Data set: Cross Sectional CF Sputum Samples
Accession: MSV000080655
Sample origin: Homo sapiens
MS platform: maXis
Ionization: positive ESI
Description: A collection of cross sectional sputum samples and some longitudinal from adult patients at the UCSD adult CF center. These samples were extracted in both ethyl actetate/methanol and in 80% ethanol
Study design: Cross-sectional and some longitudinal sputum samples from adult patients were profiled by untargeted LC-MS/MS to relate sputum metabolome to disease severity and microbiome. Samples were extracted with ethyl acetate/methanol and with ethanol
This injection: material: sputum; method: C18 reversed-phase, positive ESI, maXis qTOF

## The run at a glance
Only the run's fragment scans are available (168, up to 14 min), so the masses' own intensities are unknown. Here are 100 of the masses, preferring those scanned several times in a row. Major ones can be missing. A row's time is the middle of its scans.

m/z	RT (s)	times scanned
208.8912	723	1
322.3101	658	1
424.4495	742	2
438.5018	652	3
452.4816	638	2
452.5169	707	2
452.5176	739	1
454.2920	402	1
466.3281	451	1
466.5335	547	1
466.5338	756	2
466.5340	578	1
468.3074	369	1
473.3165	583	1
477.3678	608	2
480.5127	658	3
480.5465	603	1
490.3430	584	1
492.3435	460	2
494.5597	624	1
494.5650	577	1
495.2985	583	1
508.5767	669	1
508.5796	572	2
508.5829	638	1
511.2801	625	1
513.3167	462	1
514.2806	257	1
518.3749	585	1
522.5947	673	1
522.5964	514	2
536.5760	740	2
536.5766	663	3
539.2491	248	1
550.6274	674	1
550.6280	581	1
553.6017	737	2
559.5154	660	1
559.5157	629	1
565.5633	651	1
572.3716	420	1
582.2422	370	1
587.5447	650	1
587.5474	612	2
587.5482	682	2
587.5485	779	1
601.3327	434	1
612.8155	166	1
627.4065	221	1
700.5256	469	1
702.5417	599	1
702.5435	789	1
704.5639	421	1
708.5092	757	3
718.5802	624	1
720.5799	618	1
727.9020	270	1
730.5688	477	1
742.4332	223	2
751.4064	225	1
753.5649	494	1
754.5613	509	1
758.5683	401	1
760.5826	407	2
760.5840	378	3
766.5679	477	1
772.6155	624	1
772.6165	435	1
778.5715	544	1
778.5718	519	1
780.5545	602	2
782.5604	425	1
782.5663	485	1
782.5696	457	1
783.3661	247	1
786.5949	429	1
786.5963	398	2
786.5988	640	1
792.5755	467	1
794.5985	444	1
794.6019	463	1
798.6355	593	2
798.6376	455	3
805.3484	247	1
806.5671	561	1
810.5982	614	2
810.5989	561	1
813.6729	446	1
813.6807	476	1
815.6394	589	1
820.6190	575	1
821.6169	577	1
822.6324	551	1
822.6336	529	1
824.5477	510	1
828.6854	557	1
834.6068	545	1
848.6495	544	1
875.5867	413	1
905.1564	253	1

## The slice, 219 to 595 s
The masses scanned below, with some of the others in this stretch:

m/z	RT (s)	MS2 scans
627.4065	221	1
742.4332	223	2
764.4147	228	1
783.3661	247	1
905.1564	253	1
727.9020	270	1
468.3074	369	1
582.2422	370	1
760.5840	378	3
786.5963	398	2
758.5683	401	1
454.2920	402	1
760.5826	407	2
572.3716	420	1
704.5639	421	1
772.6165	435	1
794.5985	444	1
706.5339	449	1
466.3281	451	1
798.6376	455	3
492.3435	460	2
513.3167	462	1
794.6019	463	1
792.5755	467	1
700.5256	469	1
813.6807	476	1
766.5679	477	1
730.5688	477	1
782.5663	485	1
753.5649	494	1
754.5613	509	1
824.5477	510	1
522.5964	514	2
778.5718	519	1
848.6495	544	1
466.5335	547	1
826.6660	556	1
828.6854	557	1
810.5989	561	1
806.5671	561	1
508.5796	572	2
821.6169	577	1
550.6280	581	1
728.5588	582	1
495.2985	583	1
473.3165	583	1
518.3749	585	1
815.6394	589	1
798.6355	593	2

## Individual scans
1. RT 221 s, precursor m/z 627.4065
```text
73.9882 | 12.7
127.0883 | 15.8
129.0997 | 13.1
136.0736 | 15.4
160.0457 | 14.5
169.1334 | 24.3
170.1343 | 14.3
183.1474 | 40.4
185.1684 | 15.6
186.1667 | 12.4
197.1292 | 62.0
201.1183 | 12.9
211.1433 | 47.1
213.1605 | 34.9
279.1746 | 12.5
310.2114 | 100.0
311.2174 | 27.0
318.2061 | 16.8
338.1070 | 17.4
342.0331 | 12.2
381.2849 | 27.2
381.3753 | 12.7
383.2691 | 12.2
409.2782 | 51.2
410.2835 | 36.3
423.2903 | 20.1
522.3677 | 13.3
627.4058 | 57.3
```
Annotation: Likely formula C30H54N6O8 ([M+H]+, ion C30H55N6O8+). This scan alone may not settle the call.
Fragment ions: 73.9882: CNO3+ | 169.1334: C9H17N2O+ | 197.1292: C10H17N2O2+ | 211.1433: C11H19N2O2+ | 213.1605: C11H21N2O2+ | 279.1746: C20H23O+ | 310.2114: C16H28N3O3+ | 318.2061: C19H28NO3+ | 338.1070: C13H16N5O6+ | 381.3753: C25H49O2+ | 383.2691: C21H37NO5+• | 410.2835: C18H40N3O7+ | 522.3677: C27H48N5O5+ | 627.4058: C30H55N6O8+ (precursor)

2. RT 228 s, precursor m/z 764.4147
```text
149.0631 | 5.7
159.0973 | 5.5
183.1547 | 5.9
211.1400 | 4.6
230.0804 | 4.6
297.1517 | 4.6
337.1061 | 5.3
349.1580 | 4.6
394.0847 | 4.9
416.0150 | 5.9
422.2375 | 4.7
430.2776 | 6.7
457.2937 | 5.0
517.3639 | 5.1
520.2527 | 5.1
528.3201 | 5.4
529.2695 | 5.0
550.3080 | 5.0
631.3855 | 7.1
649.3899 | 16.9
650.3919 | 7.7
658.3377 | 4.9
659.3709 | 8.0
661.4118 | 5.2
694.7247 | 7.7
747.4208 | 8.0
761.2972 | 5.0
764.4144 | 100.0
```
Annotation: Likely formula C34H59N7O11 ([M+Na]+, ion C34H59N7NaO11+). This ion alone may not settle the call.
Fragment ions: 211.1400: C6H19N4O4+ | 230.0804: C13H12NO3+ | 764.4144: C34H59N7NaO11+ (precursor)

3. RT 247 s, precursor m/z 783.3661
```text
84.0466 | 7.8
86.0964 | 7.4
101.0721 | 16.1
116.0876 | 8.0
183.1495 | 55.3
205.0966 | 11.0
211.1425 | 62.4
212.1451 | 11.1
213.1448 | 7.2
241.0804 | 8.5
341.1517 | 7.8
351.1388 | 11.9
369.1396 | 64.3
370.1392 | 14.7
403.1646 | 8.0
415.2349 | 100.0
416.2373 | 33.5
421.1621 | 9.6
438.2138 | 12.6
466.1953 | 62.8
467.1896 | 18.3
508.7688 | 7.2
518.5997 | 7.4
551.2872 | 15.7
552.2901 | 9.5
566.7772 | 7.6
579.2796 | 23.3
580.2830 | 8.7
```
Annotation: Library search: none. Formula: undetermined. Low-mass fragments fit 86.0964 C5H12N+.

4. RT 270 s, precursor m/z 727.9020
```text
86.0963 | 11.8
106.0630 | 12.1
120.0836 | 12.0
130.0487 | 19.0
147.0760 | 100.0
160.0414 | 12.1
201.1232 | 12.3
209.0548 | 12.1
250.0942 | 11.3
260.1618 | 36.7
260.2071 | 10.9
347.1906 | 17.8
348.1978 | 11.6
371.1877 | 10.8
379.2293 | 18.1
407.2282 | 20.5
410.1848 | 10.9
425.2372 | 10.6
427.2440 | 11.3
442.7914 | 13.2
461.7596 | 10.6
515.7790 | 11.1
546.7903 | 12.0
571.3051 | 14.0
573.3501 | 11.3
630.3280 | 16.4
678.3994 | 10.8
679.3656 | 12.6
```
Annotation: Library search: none. Formula: undetermined. Low-mass fragments fit 147.0760 C5H11N2O3+, 86.0963 C5H12N+.

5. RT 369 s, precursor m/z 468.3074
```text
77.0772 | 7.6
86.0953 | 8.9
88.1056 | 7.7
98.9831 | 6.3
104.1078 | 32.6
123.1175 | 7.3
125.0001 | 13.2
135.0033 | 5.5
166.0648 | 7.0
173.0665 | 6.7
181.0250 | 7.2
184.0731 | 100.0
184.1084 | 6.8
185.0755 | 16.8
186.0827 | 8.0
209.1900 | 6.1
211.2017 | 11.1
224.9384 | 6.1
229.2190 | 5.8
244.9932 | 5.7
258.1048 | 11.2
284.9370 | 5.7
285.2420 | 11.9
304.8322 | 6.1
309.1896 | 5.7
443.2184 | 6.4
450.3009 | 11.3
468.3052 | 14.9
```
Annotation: Lipid: LPC 14:0 (C22H46NO7P, [M+H]+). Branching and the place of the chain on the backbone are not determined.
Fragment ions: 86.0953: C5H12N+ | 98.9831: H4O4P+ | 104.1078: C5H14NO+ | 123.1175: C9H15+ | 125.0001: C2H6O4P+ | 166.0648: C12H8N+ | 181.0250: C5H10O5P+ | 184.1084: C6H19NO3P+ | 209.1900: C14H25O+ | 285.2420: C17H33O3+ | 450.3009: C22H45NO6P+ | 468.3052: C22H47NO7P+ (precursor)

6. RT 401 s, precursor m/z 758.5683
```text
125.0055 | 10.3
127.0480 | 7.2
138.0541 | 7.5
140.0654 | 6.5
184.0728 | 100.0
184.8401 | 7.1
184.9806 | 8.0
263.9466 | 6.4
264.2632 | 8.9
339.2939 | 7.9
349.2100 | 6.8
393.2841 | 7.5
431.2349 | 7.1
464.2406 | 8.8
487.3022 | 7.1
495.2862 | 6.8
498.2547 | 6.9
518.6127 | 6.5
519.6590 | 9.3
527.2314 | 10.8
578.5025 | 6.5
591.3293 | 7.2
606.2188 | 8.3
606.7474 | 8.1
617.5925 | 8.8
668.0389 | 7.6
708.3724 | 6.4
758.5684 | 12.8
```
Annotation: Lipid: PC 34:2 (C42H80NO8P, [M+H]+).
Fragment ions: 138.0541: C7H8NO2+ | 464.2406: C21H39NO8P+ | 758.5684: C42H81NO8P+ (precursor)

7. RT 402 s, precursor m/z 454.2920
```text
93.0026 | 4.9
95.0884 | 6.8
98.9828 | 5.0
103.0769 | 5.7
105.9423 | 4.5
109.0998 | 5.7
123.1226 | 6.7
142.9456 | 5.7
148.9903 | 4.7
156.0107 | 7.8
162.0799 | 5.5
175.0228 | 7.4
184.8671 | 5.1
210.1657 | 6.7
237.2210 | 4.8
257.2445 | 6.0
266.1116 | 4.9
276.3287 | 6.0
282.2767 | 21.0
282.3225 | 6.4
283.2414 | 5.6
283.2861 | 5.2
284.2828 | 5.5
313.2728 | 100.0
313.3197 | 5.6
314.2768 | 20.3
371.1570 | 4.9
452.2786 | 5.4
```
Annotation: Lipid: LPE 16:0 (C21H44NO7P, [M+H]+). Branching and the place of the chain on the backbone are not determined.
Fragment ions: 237.2210: C16H29O+ | 313.2728: C19H37O3+

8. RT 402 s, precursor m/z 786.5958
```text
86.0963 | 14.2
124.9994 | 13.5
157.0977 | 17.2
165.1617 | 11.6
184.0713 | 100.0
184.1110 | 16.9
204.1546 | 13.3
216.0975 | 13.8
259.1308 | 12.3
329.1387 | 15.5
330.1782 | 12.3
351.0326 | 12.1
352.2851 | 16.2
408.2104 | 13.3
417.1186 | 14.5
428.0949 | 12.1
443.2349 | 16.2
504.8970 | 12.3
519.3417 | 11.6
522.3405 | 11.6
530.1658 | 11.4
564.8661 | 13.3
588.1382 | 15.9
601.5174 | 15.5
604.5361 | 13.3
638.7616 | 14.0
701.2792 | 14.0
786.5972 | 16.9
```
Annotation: Best ion formula, uncertain: C44H85NO8P+.

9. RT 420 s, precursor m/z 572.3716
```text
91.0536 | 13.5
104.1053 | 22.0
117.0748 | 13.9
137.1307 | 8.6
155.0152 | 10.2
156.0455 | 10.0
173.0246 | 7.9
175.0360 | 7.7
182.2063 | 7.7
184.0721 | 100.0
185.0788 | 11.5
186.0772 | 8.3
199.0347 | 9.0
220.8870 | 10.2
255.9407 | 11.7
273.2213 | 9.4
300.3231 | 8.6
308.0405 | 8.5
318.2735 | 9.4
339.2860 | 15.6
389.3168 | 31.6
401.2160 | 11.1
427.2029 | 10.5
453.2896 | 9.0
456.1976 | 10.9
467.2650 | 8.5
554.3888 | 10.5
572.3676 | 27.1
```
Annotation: Likely formula C30H54NO7P ([M+H]+, ion C30H55NO7P+). This scan alone may not settle the call.
Fragment ions: 91.0536: C7H7+ | 175.0360: C3H12O6P+ | 273.2213: C19H29O+ | 389.3168: C22H46O3P+ | 572.3676: C30H55NO7P+ (precursor)
Chance of each structure for C30H54NO7P [M+H]+: CCCCCCCCCCCCCCc1ccc(OCC(COP(=O)([O-])OCC[N+](C)(C)C)OC(C)=O)cc1, p=0.08 | not listed, p=0.92

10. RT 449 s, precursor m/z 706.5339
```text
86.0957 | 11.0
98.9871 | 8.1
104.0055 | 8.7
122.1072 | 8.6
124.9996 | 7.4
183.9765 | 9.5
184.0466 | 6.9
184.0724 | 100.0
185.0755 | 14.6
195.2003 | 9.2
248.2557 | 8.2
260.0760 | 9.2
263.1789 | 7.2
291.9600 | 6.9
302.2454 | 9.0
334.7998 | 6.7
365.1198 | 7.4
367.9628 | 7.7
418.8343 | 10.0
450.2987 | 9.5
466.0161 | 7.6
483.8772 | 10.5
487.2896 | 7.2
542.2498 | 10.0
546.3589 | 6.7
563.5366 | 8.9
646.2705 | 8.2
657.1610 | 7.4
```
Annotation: Level 3: PC 30:0 | C38H76NO8P | [M+H]+.
Fragment ions: 86.0957: C5H12N+ | 124.9996: C2H6O4P+ | 450.2987: C22H45NO6P+ | 563.5366: C37H71O3+

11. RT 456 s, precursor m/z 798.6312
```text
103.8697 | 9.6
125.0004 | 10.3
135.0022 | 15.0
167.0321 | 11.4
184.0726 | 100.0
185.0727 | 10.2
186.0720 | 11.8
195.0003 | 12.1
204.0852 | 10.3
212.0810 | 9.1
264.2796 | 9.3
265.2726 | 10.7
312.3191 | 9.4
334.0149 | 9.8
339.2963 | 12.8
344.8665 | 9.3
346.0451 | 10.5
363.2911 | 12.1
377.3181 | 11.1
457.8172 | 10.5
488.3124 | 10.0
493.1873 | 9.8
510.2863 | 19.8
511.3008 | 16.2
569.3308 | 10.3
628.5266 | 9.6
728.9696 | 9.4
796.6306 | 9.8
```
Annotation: Best ion formula, uncertain: C46H89NO7P+. This scan alone may not settle the call.
Fragment ions: 125.0004: C2H6O4P+ | 363.2911: C23H39O3+ | 488.3124: C25H47NO6P+

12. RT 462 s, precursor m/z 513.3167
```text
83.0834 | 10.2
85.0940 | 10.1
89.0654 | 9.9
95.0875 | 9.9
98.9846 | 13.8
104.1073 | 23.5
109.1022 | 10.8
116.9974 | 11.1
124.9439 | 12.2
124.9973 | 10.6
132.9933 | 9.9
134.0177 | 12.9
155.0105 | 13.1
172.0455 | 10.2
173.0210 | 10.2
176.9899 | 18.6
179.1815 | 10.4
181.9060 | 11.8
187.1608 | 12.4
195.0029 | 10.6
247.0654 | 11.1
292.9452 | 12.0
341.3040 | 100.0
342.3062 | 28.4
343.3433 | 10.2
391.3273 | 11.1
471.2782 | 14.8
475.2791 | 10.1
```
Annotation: Probably LPG 18:0, C24H49O9P, as [M+H]+.

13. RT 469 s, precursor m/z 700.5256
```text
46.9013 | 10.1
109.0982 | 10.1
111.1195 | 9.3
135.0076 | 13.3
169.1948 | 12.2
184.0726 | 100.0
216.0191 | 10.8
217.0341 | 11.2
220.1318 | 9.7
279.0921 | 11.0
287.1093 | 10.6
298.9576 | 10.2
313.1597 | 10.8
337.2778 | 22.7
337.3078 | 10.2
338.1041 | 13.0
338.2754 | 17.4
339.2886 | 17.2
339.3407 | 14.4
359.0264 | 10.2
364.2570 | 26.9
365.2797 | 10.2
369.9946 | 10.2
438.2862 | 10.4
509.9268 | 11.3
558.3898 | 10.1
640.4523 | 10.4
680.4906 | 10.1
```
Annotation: Best ion formula, uncertain: C39H75NO7P+. Class: Glycerophospholipids.
Fragment ions: 169.1948: C12H25+ | 220.1318: C13H18NO2+ | 337.2778: C24H35N+• | 337.3078: C22H41O2+ | 339.2886: C21H39O3+ | 365.2797: C19H42O4P+ | 558.3898: C30H57NO6P+

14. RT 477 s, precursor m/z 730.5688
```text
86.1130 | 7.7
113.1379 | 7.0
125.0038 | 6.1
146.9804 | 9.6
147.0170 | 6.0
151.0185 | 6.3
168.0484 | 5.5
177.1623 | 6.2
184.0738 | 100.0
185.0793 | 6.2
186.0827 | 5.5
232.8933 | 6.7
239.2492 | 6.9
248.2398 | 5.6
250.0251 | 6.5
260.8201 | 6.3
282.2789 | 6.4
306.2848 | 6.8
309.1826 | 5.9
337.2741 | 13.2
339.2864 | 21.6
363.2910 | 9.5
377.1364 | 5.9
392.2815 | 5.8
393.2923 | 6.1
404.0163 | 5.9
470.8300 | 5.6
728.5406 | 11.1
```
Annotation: Best ion formula, uncertain: C41H81NO7P+. This scan alone may not settle the call.
Fragment ions: 282.2789: C18H36NO+ | 337.2741: C21H37O3+ | 363.2910: C23H39O3+ | 392.2815: C23H38NO4+

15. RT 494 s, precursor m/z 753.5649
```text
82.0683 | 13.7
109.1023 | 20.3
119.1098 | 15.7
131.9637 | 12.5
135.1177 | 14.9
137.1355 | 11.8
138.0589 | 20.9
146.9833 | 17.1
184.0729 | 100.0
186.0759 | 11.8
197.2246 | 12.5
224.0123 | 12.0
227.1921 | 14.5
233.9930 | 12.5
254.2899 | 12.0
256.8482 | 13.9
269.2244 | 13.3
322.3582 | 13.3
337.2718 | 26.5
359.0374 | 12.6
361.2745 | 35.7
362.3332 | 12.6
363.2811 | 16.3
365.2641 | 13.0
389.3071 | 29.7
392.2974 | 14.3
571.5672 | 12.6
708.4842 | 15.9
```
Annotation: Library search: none. Formula: undetermined. Low-mass fragments fit 135.1177 C10H15+, 109.1023 C8H13+.

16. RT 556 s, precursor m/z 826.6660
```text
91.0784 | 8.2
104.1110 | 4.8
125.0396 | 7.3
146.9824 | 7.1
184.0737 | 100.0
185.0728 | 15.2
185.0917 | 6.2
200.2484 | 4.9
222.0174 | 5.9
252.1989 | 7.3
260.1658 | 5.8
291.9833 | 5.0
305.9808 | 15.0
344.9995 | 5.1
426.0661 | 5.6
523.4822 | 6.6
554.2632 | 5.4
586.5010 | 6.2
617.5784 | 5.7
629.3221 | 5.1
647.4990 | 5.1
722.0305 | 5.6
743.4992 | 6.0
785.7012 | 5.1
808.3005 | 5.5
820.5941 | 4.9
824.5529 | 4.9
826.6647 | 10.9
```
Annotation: Tentatively the lipid PC O-40:3 (C48H92NO7P, [M+H]+).
Fragment ions: 260.1658: C16H22NO2+ | 647.4990: C36H72O7P+ | 826.6647: C48H93NO7P+ (precursor)

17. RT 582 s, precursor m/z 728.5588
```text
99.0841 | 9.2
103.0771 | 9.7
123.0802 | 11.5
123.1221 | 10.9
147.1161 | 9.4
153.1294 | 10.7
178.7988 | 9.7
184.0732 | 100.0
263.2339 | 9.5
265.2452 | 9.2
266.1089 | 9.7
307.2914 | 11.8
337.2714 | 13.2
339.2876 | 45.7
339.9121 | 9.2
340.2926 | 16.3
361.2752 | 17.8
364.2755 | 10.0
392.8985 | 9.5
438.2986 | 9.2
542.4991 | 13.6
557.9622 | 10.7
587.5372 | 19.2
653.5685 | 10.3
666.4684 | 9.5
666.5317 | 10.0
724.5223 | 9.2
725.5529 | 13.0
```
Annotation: Best ion formula, uncertain: C41H79NO7P+.
Fragment ions: 123.0802: C8H11O+ | 147.1161: C11H15+ | 337.2714: C21H37O3+ | 339.2876: C21H39O3+ | 361.2752: C23H37O3+ | 438.2986: C21H45NO6P+ | 587.5372: C39H71O3+

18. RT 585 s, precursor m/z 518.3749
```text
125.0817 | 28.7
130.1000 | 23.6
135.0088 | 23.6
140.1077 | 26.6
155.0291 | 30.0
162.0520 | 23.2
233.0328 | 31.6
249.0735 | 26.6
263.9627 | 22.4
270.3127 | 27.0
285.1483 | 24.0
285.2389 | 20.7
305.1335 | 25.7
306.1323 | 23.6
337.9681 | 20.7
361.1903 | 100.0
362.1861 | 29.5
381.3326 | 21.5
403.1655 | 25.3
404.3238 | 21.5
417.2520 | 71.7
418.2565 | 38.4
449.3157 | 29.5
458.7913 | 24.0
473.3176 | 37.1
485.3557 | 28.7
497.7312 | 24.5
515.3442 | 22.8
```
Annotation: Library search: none. Formula: undetermined. Losses from the precursor: C2H7N to 473.3176. Low-mass fragments fit 140.1077 C8H14NO+, 125.0817 C5H9N4+.

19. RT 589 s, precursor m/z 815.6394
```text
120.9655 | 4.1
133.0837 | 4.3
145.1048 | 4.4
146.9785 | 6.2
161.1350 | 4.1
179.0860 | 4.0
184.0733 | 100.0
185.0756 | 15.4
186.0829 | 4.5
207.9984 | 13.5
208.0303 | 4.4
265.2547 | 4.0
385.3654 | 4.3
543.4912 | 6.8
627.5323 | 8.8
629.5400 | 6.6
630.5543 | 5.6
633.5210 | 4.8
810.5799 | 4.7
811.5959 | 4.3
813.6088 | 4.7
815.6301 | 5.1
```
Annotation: Tentatively the lipid SM 44:6;O2 (C49H89N2O6P, [M+H-H2O]+).
Fragment ions: 179.0860: C14H11+ | 630.5543: C37H77NO4P+

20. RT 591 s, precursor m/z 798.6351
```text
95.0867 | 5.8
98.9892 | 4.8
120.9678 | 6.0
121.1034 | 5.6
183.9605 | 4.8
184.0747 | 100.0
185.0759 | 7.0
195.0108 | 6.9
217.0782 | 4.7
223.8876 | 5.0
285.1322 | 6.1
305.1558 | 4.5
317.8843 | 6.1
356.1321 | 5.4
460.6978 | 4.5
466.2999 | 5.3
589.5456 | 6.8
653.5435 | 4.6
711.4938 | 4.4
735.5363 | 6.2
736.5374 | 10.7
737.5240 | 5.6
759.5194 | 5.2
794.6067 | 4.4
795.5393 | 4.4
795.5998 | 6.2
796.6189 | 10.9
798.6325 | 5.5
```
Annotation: Lipid: PC O-38:3 (C46H88NO7P, [M+H]+).
Fragment ions: 120.9678: C2H2O4P+ | 798.6325: C46H89NO7P+ (precursor)

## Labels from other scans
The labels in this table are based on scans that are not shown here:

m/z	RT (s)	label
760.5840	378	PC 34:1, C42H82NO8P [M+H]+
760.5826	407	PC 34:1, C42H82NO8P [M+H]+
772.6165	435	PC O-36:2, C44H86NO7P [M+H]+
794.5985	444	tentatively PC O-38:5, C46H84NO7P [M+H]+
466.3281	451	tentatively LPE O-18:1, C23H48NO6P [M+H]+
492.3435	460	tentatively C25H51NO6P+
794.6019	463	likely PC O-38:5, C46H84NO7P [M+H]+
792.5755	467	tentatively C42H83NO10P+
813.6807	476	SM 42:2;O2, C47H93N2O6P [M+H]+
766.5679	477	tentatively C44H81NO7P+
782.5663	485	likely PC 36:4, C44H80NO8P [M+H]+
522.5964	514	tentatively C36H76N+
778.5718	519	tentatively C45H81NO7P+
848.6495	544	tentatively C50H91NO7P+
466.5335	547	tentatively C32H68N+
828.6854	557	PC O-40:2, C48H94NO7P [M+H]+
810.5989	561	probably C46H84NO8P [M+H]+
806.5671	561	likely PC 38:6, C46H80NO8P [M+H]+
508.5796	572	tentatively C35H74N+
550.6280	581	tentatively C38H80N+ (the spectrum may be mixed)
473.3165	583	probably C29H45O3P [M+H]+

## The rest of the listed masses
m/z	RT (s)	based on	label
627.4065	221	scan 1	probably C30H54N6O8 [M+H]+
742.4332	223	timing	probably [M+H]+ of the molecule that gives 764.4147 (C34H59N7O11)
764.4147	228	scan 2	probably C34H59N7O11 [M+Na]+
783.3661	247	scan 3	unlabelled
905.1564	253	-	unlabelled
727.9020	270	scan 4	unlabelled
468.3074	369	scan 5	LPC 14:0, C22H46NO7P [M+H]+
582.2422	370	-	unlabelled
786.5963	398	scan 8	tentatively C44H85NO8P+
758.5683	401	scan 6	PC 34:2, C42H80NO8P [M+H]+
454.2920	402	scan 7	LPE 16:0, C21H44NO7P [M+H]+
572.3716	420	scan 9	probably C30H54NO7P [M+H]+
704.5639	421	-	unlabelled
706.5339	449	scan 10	PC 30:0, C38H76NO8P [M+H]+
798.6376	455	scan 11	tentatively C46H89NO7P+
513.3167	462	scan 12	likely LPG 18:0, C24H49O9P [M+H]+
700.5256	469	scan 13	tentatively C39H75NO7P+
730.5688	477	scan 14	tentatively C41H81NO7P+
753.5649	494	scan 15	unlabelled
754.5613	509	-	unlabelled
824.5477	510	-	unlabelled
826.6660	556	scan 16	tentatively PC O-40:3, C48H92NO7P [M+H]+
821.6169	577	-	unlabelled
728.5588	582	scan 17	tentatively C41H79NO7P+
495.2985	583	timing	probably [M+Na]+ of the molecule that gives 473.3165 (C29H45O3P)
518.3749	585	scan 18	unlabelled
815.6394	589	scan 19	tentatively SM 44:6;O2, C49H89N2O6P [M+H-H2O]+
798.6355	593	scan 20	PC O-38:3, C46H88NO7P [M+H]+

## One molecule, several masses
- At 228 s, 2 masses probably come from one molecule, C34H59N7O11: 764.4147 [M+Na]+ and 742.4332 [M+H]+.
- At 583 s, 2 masses probably come from one molecule, C29H45O3P: 473.3165 [M+H]+ and 495.2985 [M+Na]+.